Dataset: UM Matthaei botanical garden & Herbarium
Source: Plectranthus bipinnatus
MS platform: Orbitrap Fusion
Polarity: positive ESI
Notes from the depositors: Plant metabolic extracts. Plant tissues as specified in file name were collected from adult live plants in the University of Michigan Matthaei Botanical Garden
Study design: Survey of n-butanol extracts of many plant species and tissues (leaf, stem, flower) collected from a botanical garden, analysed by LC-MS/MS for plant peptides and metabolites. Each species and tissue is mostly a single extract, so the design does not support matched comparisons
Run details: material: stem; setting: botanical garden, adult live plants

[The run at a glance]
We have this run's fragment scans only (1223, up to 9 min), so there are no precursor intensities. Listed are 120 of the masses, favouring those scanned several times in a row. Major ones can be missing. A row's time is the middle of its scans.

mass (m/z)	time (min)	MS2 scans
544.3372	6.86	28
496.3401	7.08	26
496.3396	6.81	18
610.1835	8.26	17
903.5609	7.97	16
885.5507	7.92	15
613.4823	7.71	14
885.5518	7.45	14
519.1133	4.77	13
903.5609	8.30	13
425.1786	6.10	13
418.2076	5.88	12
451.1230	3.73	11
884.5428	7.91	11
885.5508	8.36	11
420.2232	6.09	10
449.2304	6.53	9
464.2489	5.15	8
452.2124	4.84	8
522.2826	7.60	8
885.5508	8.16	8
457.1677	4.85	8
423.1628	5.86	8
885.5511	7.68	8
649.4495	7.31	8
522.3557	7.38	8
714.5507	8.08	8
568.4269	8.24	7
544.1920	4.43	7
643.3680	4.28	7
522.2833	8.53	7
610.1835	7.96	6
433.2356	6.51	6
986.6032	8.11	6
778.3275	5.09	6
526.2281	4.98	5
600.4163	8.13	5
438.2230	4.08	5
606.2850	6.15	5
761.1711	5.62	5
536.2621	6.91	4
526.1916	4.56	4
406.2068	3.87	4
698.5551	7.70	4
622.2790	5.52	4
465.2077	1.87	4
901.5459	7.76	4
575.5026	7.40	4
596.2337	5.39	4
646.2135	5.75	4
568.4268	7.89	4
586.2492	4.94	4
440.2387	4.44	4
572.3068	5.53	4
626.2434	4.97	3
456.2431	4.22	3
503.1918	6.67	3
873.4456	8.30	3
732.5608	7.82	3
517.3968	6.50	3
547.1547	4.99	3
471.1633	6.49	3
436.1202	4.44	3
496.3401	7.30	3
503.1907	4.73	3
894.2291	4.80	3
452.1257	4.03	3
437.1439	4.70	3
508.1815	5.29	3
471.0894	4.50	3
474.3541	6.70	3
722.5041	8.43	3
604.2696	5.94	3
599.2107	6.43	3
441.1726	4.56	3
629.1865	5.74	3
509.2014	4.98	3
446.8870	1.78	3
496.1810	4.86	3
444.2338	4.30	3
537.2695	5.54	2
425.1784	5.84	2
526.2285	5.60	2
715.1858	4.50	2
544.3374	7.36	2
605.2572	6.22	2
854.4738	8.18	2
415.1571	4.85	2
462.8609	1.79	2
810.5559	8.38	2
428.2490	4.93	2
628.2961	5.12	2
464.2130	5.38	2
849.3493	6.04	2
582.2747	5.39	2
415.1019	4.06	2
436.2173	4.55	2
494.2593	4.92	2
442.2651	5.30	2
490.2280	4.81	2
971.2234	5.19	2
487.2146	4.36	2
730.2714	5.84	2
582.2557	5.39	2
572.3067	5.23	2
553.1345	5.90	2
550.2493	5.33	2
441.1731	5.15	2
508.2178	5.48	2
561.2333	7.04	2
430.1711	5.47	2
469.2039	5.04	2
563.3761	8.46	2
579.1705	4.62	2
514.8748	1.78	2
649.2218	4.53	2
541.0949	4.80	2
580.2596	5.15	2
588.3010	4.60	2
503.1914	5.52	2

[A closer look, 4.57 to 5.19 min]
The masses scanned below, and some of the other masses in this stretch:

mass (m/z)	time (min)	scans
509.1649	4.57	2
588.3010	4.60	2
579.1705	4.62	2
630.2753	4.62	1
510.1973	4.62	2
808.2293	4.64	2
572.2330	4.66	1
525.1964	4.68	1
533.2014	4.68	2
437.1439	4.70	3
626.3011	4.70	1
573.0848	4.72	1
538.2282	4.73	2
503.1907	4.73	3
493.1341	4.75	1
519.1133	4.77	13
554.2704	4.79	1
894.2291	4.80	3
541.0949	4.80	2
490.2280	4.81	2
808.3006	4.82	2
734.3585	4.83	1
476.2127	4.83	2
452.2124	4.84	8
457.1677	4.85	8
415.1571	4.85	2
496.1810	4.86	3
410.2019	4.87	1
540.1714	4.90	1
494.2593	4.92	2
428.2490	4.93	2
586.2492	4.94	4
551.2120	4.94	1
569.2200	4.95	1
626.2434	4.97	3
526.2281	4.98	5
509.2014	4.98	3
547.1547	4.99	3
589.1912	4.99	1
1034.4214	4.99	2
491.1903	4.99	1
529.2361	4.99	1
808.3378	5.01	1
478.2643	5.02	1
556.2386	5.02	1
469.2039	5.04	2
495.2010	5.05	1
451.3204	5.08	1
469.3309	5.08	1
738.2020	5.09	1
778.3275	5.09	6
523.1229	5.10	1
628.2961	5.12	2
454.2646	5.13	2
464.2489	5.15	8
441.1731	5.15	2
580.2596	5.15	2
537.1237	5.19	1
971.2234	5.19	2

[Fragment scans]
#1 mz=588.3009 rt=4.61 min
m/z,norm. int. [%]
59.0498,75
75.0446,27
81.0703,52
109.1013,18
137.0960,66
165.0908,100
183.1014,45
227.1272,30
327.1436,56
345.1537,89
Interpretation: Likely formula C28H42O12 ([M+NH4]+, ion C28H46NO12+).
Assigned peaks: m/z 59.0498 C3H7O+ | m/z 75.0446 C3H7O2+ | m/z 81.0703 C6H9+ | m/z 109.1013 C8H13+ | m/z 137.0960 C9H13O+ | m/z 165.0908 C10H13O2+ | m/z 183.1014 C10H15O3+ | m/z 227.1272 C12H19O4+ | m/z 327.1436 C16H23O7+ | m/z 345.1537 C16H25O8+

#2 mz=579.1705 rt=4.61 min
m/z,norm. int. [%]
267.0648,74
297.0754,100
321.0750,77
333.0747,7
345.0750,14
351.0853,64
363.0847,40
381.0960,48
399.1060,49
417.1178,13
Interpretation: Likely formula C27H30O14 ([M+H]+, ion C27H31O14+). Likely class: Flavonoids.
Assigned peaks: m/z 267.0648 C16H11O4+ | m/z 297.0754 C17H13O5+ | m/z 321.0750 C19H13O5+ | m/z 351.0853 C20H15O6+ | m/z 381.0960 C21H17O7+ | m/z 399.1060 C21H19O8+ | m/z 417.1178 C21H21O9+

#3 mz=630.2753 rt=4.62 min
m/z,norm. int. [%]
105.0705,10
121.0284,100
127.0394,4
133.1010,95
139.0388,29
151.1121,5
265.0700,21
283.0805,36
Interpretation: Likely formula C29H40O14 ([M+NH4]+, ion C29H44NO14+). A better scan would help confirm this.
Assigned peaks: m/z 105.0705 C8H9+ | m/z 121.0284 C7H5O2+ | m/z 127.0394 C6H7O3+ | m/z 133.1010 C10H13+ | m/z 139.0388 C7H7O3+ | m/z 151.1121 C10H15O+ | m/z 265.0700 C13H13O6+ | m/z 283.0805 C13H15O7+

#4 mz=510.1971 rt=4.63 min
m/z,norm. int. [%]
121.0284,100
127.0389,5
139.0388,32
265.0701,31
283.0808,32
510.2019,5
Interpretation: Likely formula C24H28O11 ([M+NH4]+, ion C24H32NO11+).
Assigned peaks: m/z 121.0284 C7H5O2+ | m/z 127.0389 C6H7O3+ | m/z 139.0388 C7H7O3+ | m/z 265.0701 C13H13O6+ | m/z 283.0808 C13H15O7+ | m/z 510.2019 C24H32NO11+ (precursor)

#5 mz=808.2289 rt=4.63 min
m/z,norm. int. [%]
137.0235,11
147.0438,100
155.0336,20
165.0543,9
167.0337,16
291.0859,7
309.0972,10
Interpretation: Likely formula C36H38O20 ([M+NH4]+, ion C36H42NO20+).
Assigned peaks: m/z 137.0235 C7H5O3+ | m/z 147.0438 C9H7O2+ | m/z 155.0336 C7H7O4+ | m/z 165.0543 C9H9O3+ | m/z 167.0337 C8H7O4+ | m/z 291.0859 C15H15O6+ | m/z 309.0972 C15H17O7+

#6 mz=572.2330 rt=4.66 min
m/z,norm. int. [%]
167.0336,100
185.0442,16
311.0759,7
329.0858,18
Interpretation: Likely formula C26H34O13 ([M+NH4]+, ion C26H38NO13+).
Assigned peaks: m/z 167.0336 C8H7O4+ | m/z 185.0442 C8H9O5+ | m/z 311.0759 C14H15O8+ | m/z 329.0858 C14H17O9+

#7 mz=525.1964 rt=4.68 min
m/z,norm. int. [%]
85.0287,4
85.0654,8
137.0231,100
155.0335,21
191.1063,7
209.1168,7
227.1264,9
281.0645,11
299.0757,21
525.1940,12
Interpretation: Ion formula C25H33O12+; adduct and structure open. Likely class: Fatty Acyls.
Assigned peaks: m/z 85.0287 C4H5O2+ | m/z 85.0654 C5H9O+ | m/z 137.0231 C7H5O3+ | m/z 155.0335 C7H7O4+ | m/z 191.1063 C12H15O2+ | m/z 209.1168 C12H17O3+ | m/z 281.0645 C13H13O7+ | m/z 299.0757 C13H15O8+ | m/z 525.1940 C25H33O12+ (precursor)

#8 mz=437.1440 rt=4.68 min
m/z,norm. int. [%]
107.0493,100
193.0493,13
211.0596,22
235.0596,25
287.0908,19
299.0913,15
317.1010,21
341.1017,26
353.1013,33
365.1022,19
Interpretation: [M+H]+ of C21H24O10; probably Nothofagin, O=C(CCc1ccc(O)cc1)c1c(O)cc(O)c(C2OC(CO)C(O)C(O)C2O)c1O or a near isomer.
Possible structures for C21H24O10 [M+H]+ (probability): Nothofagin, O=C(CCc1ccc(O)cc1)c1c(O)cc(O)c(C2OC(CO)C(O)C(O)C2O)c1O (47%) | Phloridzin, O=C(CCc1ccc(O)cc1)c1c(O)cc(O)cc1OC1OC(CO)C(O)C(O)C1O (3%) | none of these (50%)
Assigned peaks: m/z 107.0493 C7H7O+ | m/z 193.0493 C10H9O4+ | m/z 211.0596 C10H11O5+ | m/z 235.0596 C12H11O5+ | m/z 287.0908 C16H15O5+ | m/z 299.0913 C17H15O5+ | m/z 317.1010 C17H17O6+ | m/z 341.1017 C19H17O6+ | m/z 353.1013 C20H17O6+ | m/z 365.1022 C21H17O6+

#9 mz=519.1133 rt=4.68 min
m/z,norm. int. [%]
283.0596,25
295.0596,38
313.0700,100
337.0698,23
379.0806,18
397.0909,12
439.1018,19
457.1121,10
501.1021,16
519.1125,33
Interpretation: Ion formula C24H23O13+; adduct and structure open.
Assigned peaks: m/z 283.0596 C16H11O5+ | m/z 295.0596 C17H11O5+ | m/z 313.0700 C17H13O6+ | m/z 337.0698 C19H13O6+ | m/z 379.0806 C21H15O7+ | m/z 397.0909 C21H17O8+ | m/z 439.1018 C23H19O9+ (loss of CH4O4) | m/z 457.1121 C23H21O10+ (loss of CH2O3) | m/z 501.1021 C24H21O12+ (loss of H2O) | m/z 519.1125 C24H23O13+ (precursor)

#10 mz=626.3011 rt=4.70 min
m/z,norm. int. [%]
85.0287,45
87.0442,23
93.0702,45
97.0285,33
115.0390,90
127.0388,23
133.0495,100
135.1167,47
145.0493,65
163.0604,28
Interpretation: Likely formula C27H44O15 ([M+NH4]+, ion C27H48NO15+).
Assigned peaks: m/z 85.0287 C4H5O2+ | m/z 87.0442 C4H7O2+ | m/z 93.0702 C7H9+ | m/z 97.0285 C5H5O2+ | m/z 115.0390 C5H7O3+ | m/z 127.0388 C6H7O3+ | m/z 133.0495 C5H9O4+ | m/z 135.1167 C10H15+ | m/z 145.0493 C6H9O4+ | m/z 163.0604 C6H11O5+

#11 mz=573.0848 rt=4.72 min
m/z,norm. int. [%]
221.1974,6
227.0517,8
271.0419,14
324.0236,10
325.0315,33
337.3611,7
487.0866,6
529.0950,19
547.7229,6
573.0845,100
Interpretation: [M+Na]+ of C24H22O15; a weak lead is Quercetin 3-O-malonylglucoside, O=C(O)CC(=O)OCC1OC(Oc2c(-c3ccc(O)c(O)c3)oc3cc(O)cc(O)c3c2=O)C(O)C(O)C1O or something close to it. Likely class: Flavonoids.
Assigned peaks: m/z 227.0517 C8H12NaO6+ | m/z 271.0419 C9H12NaO8+ | m/z 324.0236 C15H9NaO7+• | m/z 325.0315 C15H10NaO7+ | m/z 487.0866 C23H19O12+ (loss of CH3NaO3) | m/z 529.0950 C23H22NaO13+ (loss of CO2) | m/z 573.0845 C24H22NaO15+ (precursor)

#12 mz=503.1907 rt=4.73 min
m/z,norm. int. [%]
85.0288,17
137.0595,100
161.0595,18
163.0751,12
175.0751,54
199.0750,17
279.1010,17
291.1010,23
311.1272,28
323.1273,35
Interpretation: Ion formula C26H31O10+; adduct and structure open.
Assigned peaks: m/z 85.0288 C4H5O2+ | m/z 137.0595 C8H9O2+ | m/z 161.0595 C10H9O2+ | m/z 163.0751 C10H11O2+ | m/z 175.0751 C11H11O2+ | m/z 199.0750 C13H11O2+ | m/z 279.1010 C18H15O3+ | m/z 291.1010 C19H15O3+ | m/z 311.1272 C19H19O4+ | m/z 323.1273 C20H19O4+

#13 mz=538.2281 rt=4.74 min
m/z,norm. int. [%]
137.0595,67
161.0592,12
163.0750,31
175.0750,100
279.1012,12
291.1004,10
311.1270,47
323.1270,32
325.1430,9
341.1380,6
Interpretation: [M+NH4]+ of C26H32O11; a weak lead is COc1cc(C2Oc3c(OC)cc(C=CCO)cc3C2COC2OC(CO)C(O)C(O)C2O)ccc1O or something close to it.
Assigned peaks: m/z 137.0595 C8H9O2+ | m/z 161.0592 C10H9O2+ | m/z 163.0750 C10H11O2+ | m/z 175.0750 C11H11O2+ | m/z 279.1012 C18H15O3+ | m/z 291.1004 C19H15O3+ | m/z 311.1270 C19H19O4+ | m/z 325.1430 C20H21O4+ | m/z 341.1380 C20H21O5+

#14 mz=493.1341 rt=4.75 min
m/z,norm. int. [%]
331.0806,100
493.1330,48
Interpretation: Ion formula C23H25O12+; adduct and structure open. Likely class: Flavonoids.
Assigned peaks: m/z 331.0806 C17H15O7+ | m/z 493.1330 C23H25O12+ (precursor)

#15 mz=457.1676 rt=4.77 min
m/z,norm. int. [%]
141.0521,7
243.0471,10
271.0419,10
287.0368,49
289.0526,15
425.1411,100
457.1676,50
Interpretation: Likely formula C19H30O11 ([M+Na]+, ion C19H30NaO11+).
Assigned peaks: m/z 141.0521 C5H10NaO3+ | m/z 243.0471 C8H12NaO7+ | m/z 271.0419 C9H12NaO8+ | m/z 287.0368 C9H12NaO9+ | m/z 289.0526 C9H14NaO9+ | m/z 425.1411 C18H26NaO10+ (loss of CH4O) | m/z 457.1676 C19H30NaO11+ (precursor)

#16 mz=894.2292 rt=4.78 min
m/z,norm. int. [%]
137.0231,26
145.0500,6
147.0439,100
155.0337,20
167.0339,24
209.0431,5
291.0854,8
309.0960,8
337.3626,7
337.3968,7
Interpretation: Small ions: 155.0337 C7H7O4+.

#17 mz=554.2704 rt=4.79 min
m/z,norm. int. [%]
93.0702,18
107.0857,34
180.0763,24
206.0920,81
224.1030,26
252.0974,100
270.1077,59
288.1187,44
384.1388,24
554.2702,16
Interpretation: Tentative formulas, best first: C26H40N3O10+ 0.39. Small ions: 107.0857 C8H11+, 93.0702 C7H9+.

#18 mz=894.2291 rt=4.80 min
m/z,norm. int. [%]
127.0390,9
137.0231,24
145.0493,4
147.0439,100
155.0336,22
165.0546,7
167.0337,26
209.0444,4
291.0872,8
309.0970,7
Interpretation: Small ions: 155.0336 C7H7O4+, 127.0390 C6H7O3+.

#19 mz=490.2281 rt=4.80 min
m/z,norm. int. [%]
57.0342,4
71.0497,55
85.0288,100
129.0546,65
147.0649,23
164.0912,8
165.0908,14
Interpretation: [M+NH4]+ of C22H32O11; a weak lead is Eugenol rutinoside, C=CCc1ccc(OC2OC(COC3OC(C)C(O)C(O)C3O)C(O)C(O)C2O)c(OC)c1 or something close to it.
Possible structures for C22H32O11 [M+NH4]+ (probability): Eugenol rutinoside, C=CCc1ccc(OC2OC(COC3OC(C)C(O)C(O)C3O)C(O)C(O)C2O)c(OC)c1 (35%) | none of these (65%)
Assigned peaks: m/z 57.0342 C3H5O+ | m/z 71.0497 C4H7O+ | m/z 85.0288 C4H5O2+ | m/z 129.0546 C6H9O3+ | m/z 147.0649 C6H11O4+ | m/z 164.0912 C6H14NO4+ | m/z 165.0908 C10H13O2+

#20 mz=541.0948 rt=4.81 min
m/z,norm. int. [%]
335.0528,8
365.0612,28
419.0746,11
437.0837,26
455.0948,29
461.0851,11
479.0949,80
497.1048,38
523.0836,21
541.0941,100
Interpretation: Likely formula C24H22O13 ([M+Na]+, ion C24H22NaO13+).
Possible structures for C24H22O13 [M+Na]+ (probability): O=C(O)CC(=O)OCC1OC(c2c(O)cc3oc(-c4ccc(O)cc4)cc(=O)c3c2O)C(O)C(O)C1O (in silico) (7%) | O=C(O)CC(=O)OCC1OC(c2c(O)cc(O)c3c(=O)cc(-c4ccc(O)cc4)oc23)C(O)C(O)C1O (5%) | none of these (88%)
Assigned peaks: m/z 335.0528 C17H12NaO6+ | m/z 437.0837 C21H18NaO9+ | m/z 455.0948 C21H20NaO10+ (loss of C3H2O3) | m/z 461.0851 C23H18NaO9+ (loss of CH4O4) | m/z 479.0949 C23H20NaO10+ (loss of CH2O3) | m/z 497.1048 C23H22NaO11+ (loss of CO2) | m/z 523.0836 C24H20NaO12+ (loss of H2O) | m/z 541.0941 C24H22NaO13+ (precursor)

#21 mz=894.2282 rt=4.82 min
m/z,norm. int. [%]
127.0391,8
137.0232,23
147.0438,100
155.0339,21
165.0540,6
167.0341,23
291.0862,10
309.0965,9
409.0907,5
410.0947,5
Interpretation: Small ions: 155.0339 C7H7O4+, 127.0391 C6H7O3+.

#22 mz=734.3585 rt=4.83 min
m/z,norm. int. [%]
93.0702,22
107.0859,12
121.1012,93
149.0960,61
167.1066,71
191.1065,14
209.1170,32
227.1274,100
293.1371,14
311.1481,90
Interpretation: Tentative formulas, best first: C34H56NO16+ 0.60; C47H48N3O5+ 0.12. The first would be C34H52O16 as [M+NH4]+. If C34H56NO16+: assigned ions: 311.1481 C16H23O6+, 293.1371 C16H21O5+, 227.1274 C12H19O4+, 209.1170 C12H17O3+, 191.1065 C12H15O2+, 167.1066 C10H15O2+, 149.0960 C10H13O+, 121.1012 C9H13+, 107.0859 C8H11+, 93.0702 C7H9+.

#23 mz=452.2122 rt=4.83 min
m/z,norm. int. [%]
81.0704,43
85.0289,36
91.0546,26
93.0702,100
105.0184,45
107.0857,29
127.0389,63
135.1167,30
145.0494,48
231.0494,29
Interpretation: Appears at about the same time as scan 15, and together they fit one molecule, C19H30O11, as [M+Na]+ there and [M+NH4]+ here. The ion is then C19H34NO11+.
Assigned peaks: m/z 81.0704 C6H9+ | m/z 85.0289 C4H5O2+ | m/z 91.0546 C7H7+ | m/z 93.0702 C7H9+ | m/z 105.0184 C3H5O4+ | m/z 107.0857 C8H11+ | m/z 127.0389 C6H7O3+ | m/z 135.1167 C10H15+ | m/z 145.0494 C6H9O4+ | m/z 231.0494 C9H11O7+

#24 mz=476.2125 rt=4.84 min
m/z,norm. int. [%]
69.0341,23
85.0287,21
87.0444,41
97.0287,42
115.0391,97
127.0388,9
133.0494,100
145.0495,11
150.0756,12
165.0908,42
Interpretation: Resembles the [M+NH4]+ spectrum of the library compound (CC(C)=CCc1cc(OC2OC(COC3OCC(O)(CO)C3O)C(O)C(O)C2O)ccc1O, m/z 490.2283); the precursor differs by -CH2. Formula C21H30O11, [M+NH4]+. Likely change: one CH2 fewer (demethylated form or lower homolog). The link is tentative.
Assigned peaks: m/z 69.0341 C4H5O+ | m/z 85.0287 C4H5O2+ | m/z 87.0444 C4H7O2+ | m/z 97.0287 C5H5O2+ | m/z 115.0391 C5H7O3+ | m/z 127.0388 C6H7O3+ | m/z 133.0494 C5H9O4+ | m/z 145.0495 C6H9O4+ | m/z 150.0756 C5H12NO4+ | m/z 165.0908 C10H13O2+

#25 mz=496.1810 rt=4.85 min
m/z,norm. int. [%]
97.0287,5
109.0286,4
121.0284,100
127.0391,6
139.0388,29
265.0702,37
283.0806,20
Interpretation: Likely formula C23H26O11 ([M+NH4]+, ion C23H30NO11+).
Assigned peaks: m/z 97.0287 C5H5O2+ | m/z 109.0286 C6H5O2+ | m/z 121.0284 C7H5O2+ | m/z 127.0391 C6H7O3+ | m/z 139.0388 C7H7O3+ | m/z 265.0702 C13H13O6+ | m/z 283.0806 C13H15O7+

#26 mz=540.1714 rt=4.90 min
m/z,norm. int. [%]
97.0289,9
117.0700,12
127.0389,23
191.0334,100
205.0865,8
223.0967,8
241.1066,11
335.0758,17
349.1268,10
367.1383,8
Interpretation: Tentative composition C24H30NO13+.
Assigned peaks: m/z 97.0289 C5H5O2+ | m/z 117.0700 C9H9+ | m/z 127.0389 C6H7O3+ | m/z 191.0334 C10H7O4+ | m/z 205.0865 C12H13O3+ | m/z 223.0967 C12H15O4+ | m/z 241.1066 C12H17O5+ | m/z 335.0758 C16H15O8+ | m/z 349.1268 C18H21O7+ | m/z 367.1383 C18H23O8+

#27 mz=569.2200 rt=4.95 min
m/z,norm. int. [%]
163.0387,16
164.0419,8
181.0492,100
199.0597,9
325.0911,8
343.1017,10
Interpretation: Tentative composition C25H38NaO13+. Another ion of the same compound would help confirm this.
Assigned peaks: m/z 163.0387 C9H7O3+ | m/z 181.0492 C9H9O4+ | m/z 199.0597 C9H11O5+ | m/z 325.0911 C15H17O8+ | m/z 343.1017 C15H19O9+

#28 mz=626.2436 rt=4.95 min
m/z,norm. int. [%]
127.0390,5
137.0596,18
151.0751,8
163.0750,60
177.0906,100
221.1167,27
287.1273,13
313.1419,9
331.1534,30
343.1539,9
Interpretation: Likely formula C29H36O14 ([M+NH4]+, ion C29H40NO14+).
Possible structures for C29H36O14 [M+NH4]+ (probability): COc1cc(C2Oc3c(OC)cc(CCCO)cc3C2COC2OC(COC(=O)CC(=O)O)C(O)C(O)C2O)ccc1O (in silico) (19%) | none of these (81%)
Assigned peaks: m/z 127.0390 C6H7O3+ | m/z 137.0596 C8H9O2+ | m/z 151.0751 C9H11O2+ | m/z 163.0750 C10H11O2+ | m/z 177.0906 C11H13O2+ | m/z 221.1167 C13H17O3+ | m/z 287.1273 C17H19O4+ | m/z 331.1534 C19H23O5+ | m/z 343.1539 C20H23O5+

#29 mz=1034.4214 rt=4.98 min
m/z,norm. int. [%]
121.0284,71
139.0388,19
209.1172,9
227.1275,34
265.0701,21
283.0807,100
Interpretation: Likely formula C25H32O11 ([2M+NH4]+, ion C50H68NO22+). Another ion of the same compound would help confirm this.
Assigned peaks: m/z 121.0284 C7H5O2+ | m/z 139.0388 C7H7O3+ | m/z 209.1172 C12H17O3+ | m/z 227.1275 C12H19O4+ | m/z 265.0701 C13H13O6+ | m/z 283.0807 C13H15O7+

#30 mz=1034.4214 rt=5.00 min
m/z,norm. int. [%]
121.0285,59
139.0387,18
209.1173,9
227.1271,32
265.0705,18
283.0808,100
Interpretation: Likely formula C25H32O11 ([2M+NH4]+, ion C50H68NO22+). Another ion of the same compound would help confirm this.
Assigned peaks: m/z 121.0285 C7H5O2+ | m/z 139.0387 C7H7O3+ | m/z 209.1173 C12H17O3+ | m/z 227.1271 C12H19O4+ | m/z 265.0705 C13H13O6+ | m/z 283.0808 C13H15O7+

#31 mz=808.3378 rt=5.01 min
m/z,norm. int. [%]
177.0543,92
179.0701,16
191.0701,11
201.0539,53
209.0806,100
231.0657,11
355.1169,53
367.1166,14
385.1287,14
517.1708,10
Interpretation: Tentative composition C39H54NO17+.
Assigned peaks: m/z 177.0543 C10H9O3+ | m/z 179.0701 C10H11O3+ | m/z 191.0701 C11H11O3+ | m/z 201.0539 C12H9O3+ | m/z 209.0806 C11H13O4+ | m/z 231.0657 C13H11O4+ | m/z 355.1169 C20H19O6+ | m/z 367.1166 C21H19O6+ | m/z 385.1287 C21H21O7+ | m/z 517.1708 C26H29O11+

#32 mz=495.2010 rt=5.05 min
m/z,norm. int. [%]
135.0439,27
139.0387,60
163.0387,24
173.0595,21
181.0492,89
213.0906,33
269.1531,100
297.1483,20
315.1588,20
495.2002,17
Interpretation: Tentative composition C28H31O8+.
Assigned peaks: m/z 135.0439 C8H7O2+ | m/z 139.0387 C7H7O3+ | m/z 163.0387 C9H7O3+ | m/z 173.0595 C11H9O2+ | m/z 181.0492 C9H9O4+ | m/z 213.0906 C14H13O2+ | m/z 269.1531 C18H21O2+ | m/z 297.1483 C19H21O3+ | m/z 315.1588 C19H23O4+ | m/z 495.2002 C28H31O8+ (precursor)

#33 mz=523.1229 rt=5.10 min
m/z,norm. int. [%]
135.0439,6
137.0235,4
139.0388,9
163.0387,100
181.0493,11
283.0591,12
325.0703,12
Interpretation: Likely formula C27H22O11 ([M+H]+, ion C27H23O11+).
Assigned peaks: m/z 135.0439 C8H7O2+ | m/z 137.0235 C7H5O3+ | m/z 139.0388 C7H7O3+ | m/z 163.0387 C9H7O3+ | m/z 181.0493 C9H9O4+ | m/z 283.0591 C16H11O5+ | m/z 325.0703 C18H13O6+

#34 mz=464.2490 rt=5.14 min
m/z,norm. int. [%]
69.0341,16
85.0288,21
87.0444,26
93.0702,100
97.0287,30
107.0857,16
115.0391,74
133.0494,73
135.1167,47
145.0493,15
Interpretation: Likely formula C21H34O10 ([M+NH4]+, ion C21H38NO10+). Likely class: Prenol lipids.
Possible structures for C21H34O10 [M+NH4]+ (probability): CC1(C)C2CC=C(COC3OC(COC4OCC(O)(CO)C4O)C(O)C(O)C3O)C1C2 (7%) | CC1(C)C2CC=C(COC3OC(COC4OC(CO)C(O)C4O)C(O)C(O)C3O)C1C2 (6%) | CC1(C)C2C=C(COC3OC(COC4OCC(O)(CO)C4O)C(O)C(O)C3O)CC1C2 (6%) | CC1(C)C2CC=C(COC3OC(COC4OCC(O)C(O)C4O)C(O)C(O)C3O)C1C2 (5%) | none of these (76%)
Assigned peaks: m/z 69.0341 C4H5O+ | m/z 85.0288 C4H5O2+ | m/z 87.0444 C4H7O2+ | m/z 93.0702 C7H9+ | m/z 97.0287 C5H5O2+ | m/z 107.0857 C8H11+ | m/z 115.0391 C5H7O3+ | m/z 133.0494 C5H9O4+ | m/z 135.1167 C10H15+ | m/z 145.0493 C6H9O4+

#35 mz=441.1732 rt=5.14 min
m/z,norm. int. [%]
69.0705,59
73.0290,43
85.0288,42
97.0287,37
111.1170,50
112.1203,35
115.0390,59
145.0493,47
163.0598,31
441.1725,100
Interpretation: Likely formula C19H30O10 ([M+Na]+, ion C19H30NaO10+). A better scan would help confirm this.
Possible structures for C19H30O10 [M+Na]+ (probability): CC(C)C1=CC(OC2OC(COC(=O)CC(=O)O)C(O)C(O)C2O)C(C)(O)CC1 (15%) | C=CC(C)(O)CCC=C(C)COC1OC(COC(=O)CC(=O)O)C(O)C(O)C1O (in silico) (4%) | none of these (81%)
Assigned peaks: m/z 69.0705 C5H9+ | m/z 73.0290 C3H5O2+ | m/z 85.0288 C4H5O2+ | m/z 97.0287 C5H5O2+ | m/z 111.1170 C8H15+ | m/z 115.0390 C5H7O3+ | m/z 145.0493 C6H9O4+ | m/z 163.0598 C6H11O5+ | m/z 441.1725 C19H30NaO10+ (precursor)

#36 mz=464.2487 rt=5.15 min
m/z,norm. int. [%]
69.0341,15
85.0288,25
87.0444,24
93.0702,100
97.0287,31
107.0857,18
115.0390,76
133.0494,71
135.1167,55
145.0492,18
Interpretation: Likely formula C21H34O10 ([M+NH4]+, ion C21H38NO10+). Likely class: Prenol lipids.
Possible structures for C21H34O10 [M+NH4]+ (probability): CC1(C)C2CC=C(COC3OC(COC4OCC(O)(CO)C4O)C(O)C(O)C3O)C1C2 (7%) | CC1(C)C2CC=C(COC3OC(COC4OC(CO)C(O)C4O)C(O)C(O)C3O)C1C2 (6%) | CC1(C)C2C=C(COC3OC(COC4OCC(O)(CO)C4O)C(O)C(O)C3O)CC1C2 (6%) | CC1(C)C2CC=C(COC3OC(COC4OCC(O)C(O)C4O)C(O)C(O)C3O)C1C2 (5%) | none of these (76%)
Assigned peaks: m/z 69.0341 C4H5O+ | m/z 85.0288 C4H5O2+ | m/z 87.0444 C4H7O2+ | m/z 93.0702 C7H9+ | m/z 97.0287 C5H5O2+ | m/z 107.0857 C8H11+ | m/z 115.0390 C5H7O3+ | m/z 133.0494 C5H9O4+ | m/z 135.1167 C10H15+ | m/z 145.0492 C6H9O4+

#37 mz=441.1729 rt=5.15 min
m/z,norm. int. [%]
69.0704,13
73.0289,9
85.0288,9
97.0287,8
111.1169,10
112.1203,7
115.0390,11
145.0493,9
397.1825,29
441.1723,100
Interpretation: Likely formula C19H30O10 ([M+Na]+, ion C19H30NaO10+). A better scan would help confirm this.
Possible structures for C19H30O10 [M+Na]+ (probability): CC(C)C1=CC(OC2OC(COC(=O)CC(=O)O)C(O)C(O)C2O)C(C)(O)CC1 (15%) | C=CC(C)(O)CCC=C(C)COC1OC(COC(=O)CC(=O)O)C(O)C(O)C1O (in silico) (4%) | none of these (81%)
Assigned peaks: m/z 69.0704 C5H9+ | m/z 73.0289 C3H5O2+ | m/z 85.0288 C4H5O2+ | m/z 97.0287 C5H5O2+ | m/z 111.1169 C8H15+ | m/z 115.0390 C5H7O3+ | m/z 145.0493 C6H9O4+ | m/z 397.1825 C18H30NaO8+ (loss of CO2) | m/z 441.1723 C19H30NaO10+ (precursor)

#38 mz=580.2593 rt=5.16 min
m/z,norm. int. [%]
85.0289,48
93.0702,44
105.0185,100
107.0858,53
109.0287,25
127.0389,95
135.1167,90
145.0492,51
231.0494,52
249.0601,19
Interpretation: Likely formula C25H38O14 ([M+NH4]+, ion C25H42NO14+). Likely class: Prenol lipids.
Assigned peaks: m/z 85.0289 C4H5O2+ | m/z 93.0702 C7H9+ | m/z 105.0185 C3H5O4+ | m/z 107.0858 C8H11+ | m/z 109.0287 C6H5O2+ | m/z 127.0389 C6H7O3+ | m/z 135.1167 C10H15+ | m/z 145.0492 C6H9O4+ | m/z 231.0494 C9H11O7+ | m/z 249.0601 C9H13O8+

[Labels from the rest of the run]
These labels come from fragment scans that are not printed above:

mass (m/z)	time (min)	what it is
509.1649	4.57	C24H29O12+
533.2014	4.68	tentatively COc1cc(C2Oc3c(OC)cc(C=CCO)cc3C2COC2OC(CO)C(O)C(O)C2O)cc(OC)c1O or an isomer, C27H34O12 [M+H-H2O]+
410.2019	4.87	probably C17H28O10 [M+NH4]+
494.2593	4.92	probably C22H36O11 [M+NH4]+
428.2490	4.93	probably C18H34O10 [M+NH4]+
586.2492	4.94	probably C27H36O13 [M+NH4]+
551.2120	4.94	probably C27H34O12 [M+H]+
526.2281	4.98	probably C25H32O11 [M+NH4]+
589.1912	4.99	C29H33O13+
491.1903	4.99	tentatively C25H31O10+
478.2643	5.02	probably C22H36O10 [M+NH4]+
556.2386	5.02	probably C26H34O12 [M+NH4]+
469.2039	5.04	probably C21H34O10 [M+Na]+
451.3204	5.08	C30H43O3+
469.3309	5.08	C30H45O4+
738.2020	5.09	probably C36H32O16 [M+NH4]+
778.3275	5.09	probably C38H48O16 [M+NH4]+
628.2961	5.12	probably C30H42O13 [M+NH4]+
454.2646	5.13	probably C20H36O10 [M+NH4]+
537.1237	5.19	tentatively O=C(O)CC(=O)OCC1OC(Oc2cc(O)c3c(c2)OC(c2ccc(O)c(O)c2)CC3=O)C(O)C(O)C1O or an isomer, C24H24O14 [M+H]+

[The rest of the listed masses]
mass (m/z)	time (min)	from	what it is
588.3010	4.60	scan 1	probably C28H42O12 [M+NH4]+
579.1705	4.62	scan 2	probably C27H30O14 [M+H]+
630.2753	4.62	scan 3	probably C29H40O14 [M+NH4]+
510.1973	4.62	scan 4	probably C24H28O11 [M+NH4]+
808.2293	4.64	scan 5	probably C36H38O20 [M+NH4]+
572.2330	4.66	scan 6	probably C26H34O13 [M+NH4]+
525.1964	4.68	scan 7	C25H33O12+
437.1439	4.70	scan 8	likely Nothofagin or an isomer, C21H24O10 [M+H]+
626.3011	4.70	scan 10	probably C27H44O15 [M+NH4]+
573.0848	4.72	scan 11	tentatively Quercetin 3-O-malonylglucoside or an isomer, C24H22O15 [M+Na]+
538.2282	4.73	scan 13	tentatively COc1cc(C2Oc3c(OC)cc(C=CCO)cc3C2COC2OC(CO)C(O)C(O)C2O)ccc1O or an isomer, C26H32O11 [M+NH4]+
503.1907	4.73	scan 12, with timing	probably [M+H-H2O]+ of the molecule that gives 538.2282 (C26H32O11)
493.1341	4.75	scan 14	C23H25O12+
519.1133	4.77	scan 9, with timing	probably [M+H]+ of the molecule that gives 541.0949 (C24H22O13)
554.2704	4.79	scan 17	no label
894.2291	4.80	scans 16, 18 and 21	no label
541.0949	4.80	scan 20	probably C24H22O13 [M+Na]+
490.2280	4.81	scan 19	tentatively Eugenol rutinoside or an isomer, C22H32O11 [M+NH4]+
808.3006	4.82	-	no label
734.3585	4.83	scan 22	no label
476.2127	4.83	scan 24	probably C21H30O11 [M+NH4]+
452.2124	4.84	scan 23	probably C19H30O11 [M+NH4]+
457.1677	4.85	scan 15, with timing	probably [M+Na]+ of the molecule that gives 452.2124 (C19H30O11)
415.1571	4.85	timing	probably [M+Na]+ of the molecule that gives 410.2019 (C17H28O10)
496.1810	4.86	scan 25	probably C23H26O11 [M+NH4]+
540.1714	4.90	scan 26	tentatively C24H30NO13+
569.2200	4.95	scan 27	tentatively C25H38NaO13+
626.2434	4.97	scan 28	probably C29H36O14 [M+NH4]+
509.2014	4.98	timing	probably [M+H]+ of the molecule that gives 526.2281 (C25H32O11)
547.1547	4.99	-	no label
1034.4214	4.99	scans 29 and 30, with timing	probably [2M+NH4]+ of the molecule that gives 526.2281 (C25H32O11)
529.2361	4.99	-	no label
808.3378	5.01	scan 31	tentatively C39H54NO17+
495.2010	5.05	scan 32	tentatively C28H31O8+
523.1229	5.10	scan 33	probably C27H22O11 [M+H]+
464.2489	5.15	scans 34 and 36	probably C21H34O10 [M+NH4]+
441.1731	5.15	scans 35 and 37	probably C19H30O10 [M+Na]+
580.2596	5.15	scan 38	probably C25H38O14 [M+NH4]+
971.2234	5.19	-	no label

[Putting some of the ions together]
- At 4.73 min, 2 masses probably come from one molecule, tentatively COc1cc(C2Oc3c(OC)cc(C=CCO)cc3C2COC2OC(CO)C(O)C(O)C2O)ccc1O or an isomer (C26H32O11): 538.2282 [M+NH4]+ and 503.1907 [M+H-H2O]+.
- At 4.80 min, 2 masses probably come from one molecule, C24H22O13: 541.0949 [M+Na]+ and 519.1133 [M+H]+.
- At 4.84 min, 2 masses probably come from one molecule, C19H30O11: 452.2124 [M+NH4]+ and 457.1677 [M+Na]+.
- At 4.87 min, 2 masses probably come from one molecule, C17H28O10: 410.2019 [M+NH4]+ and 415.1571 [M+Na]+.
- At 4.98 min, 3 masses probably come from one molecule, C25H32O11: 526.2281 [M+NH4]+, 509.2014 [M+H]+ and 1034.4214 [2M+NH4]+.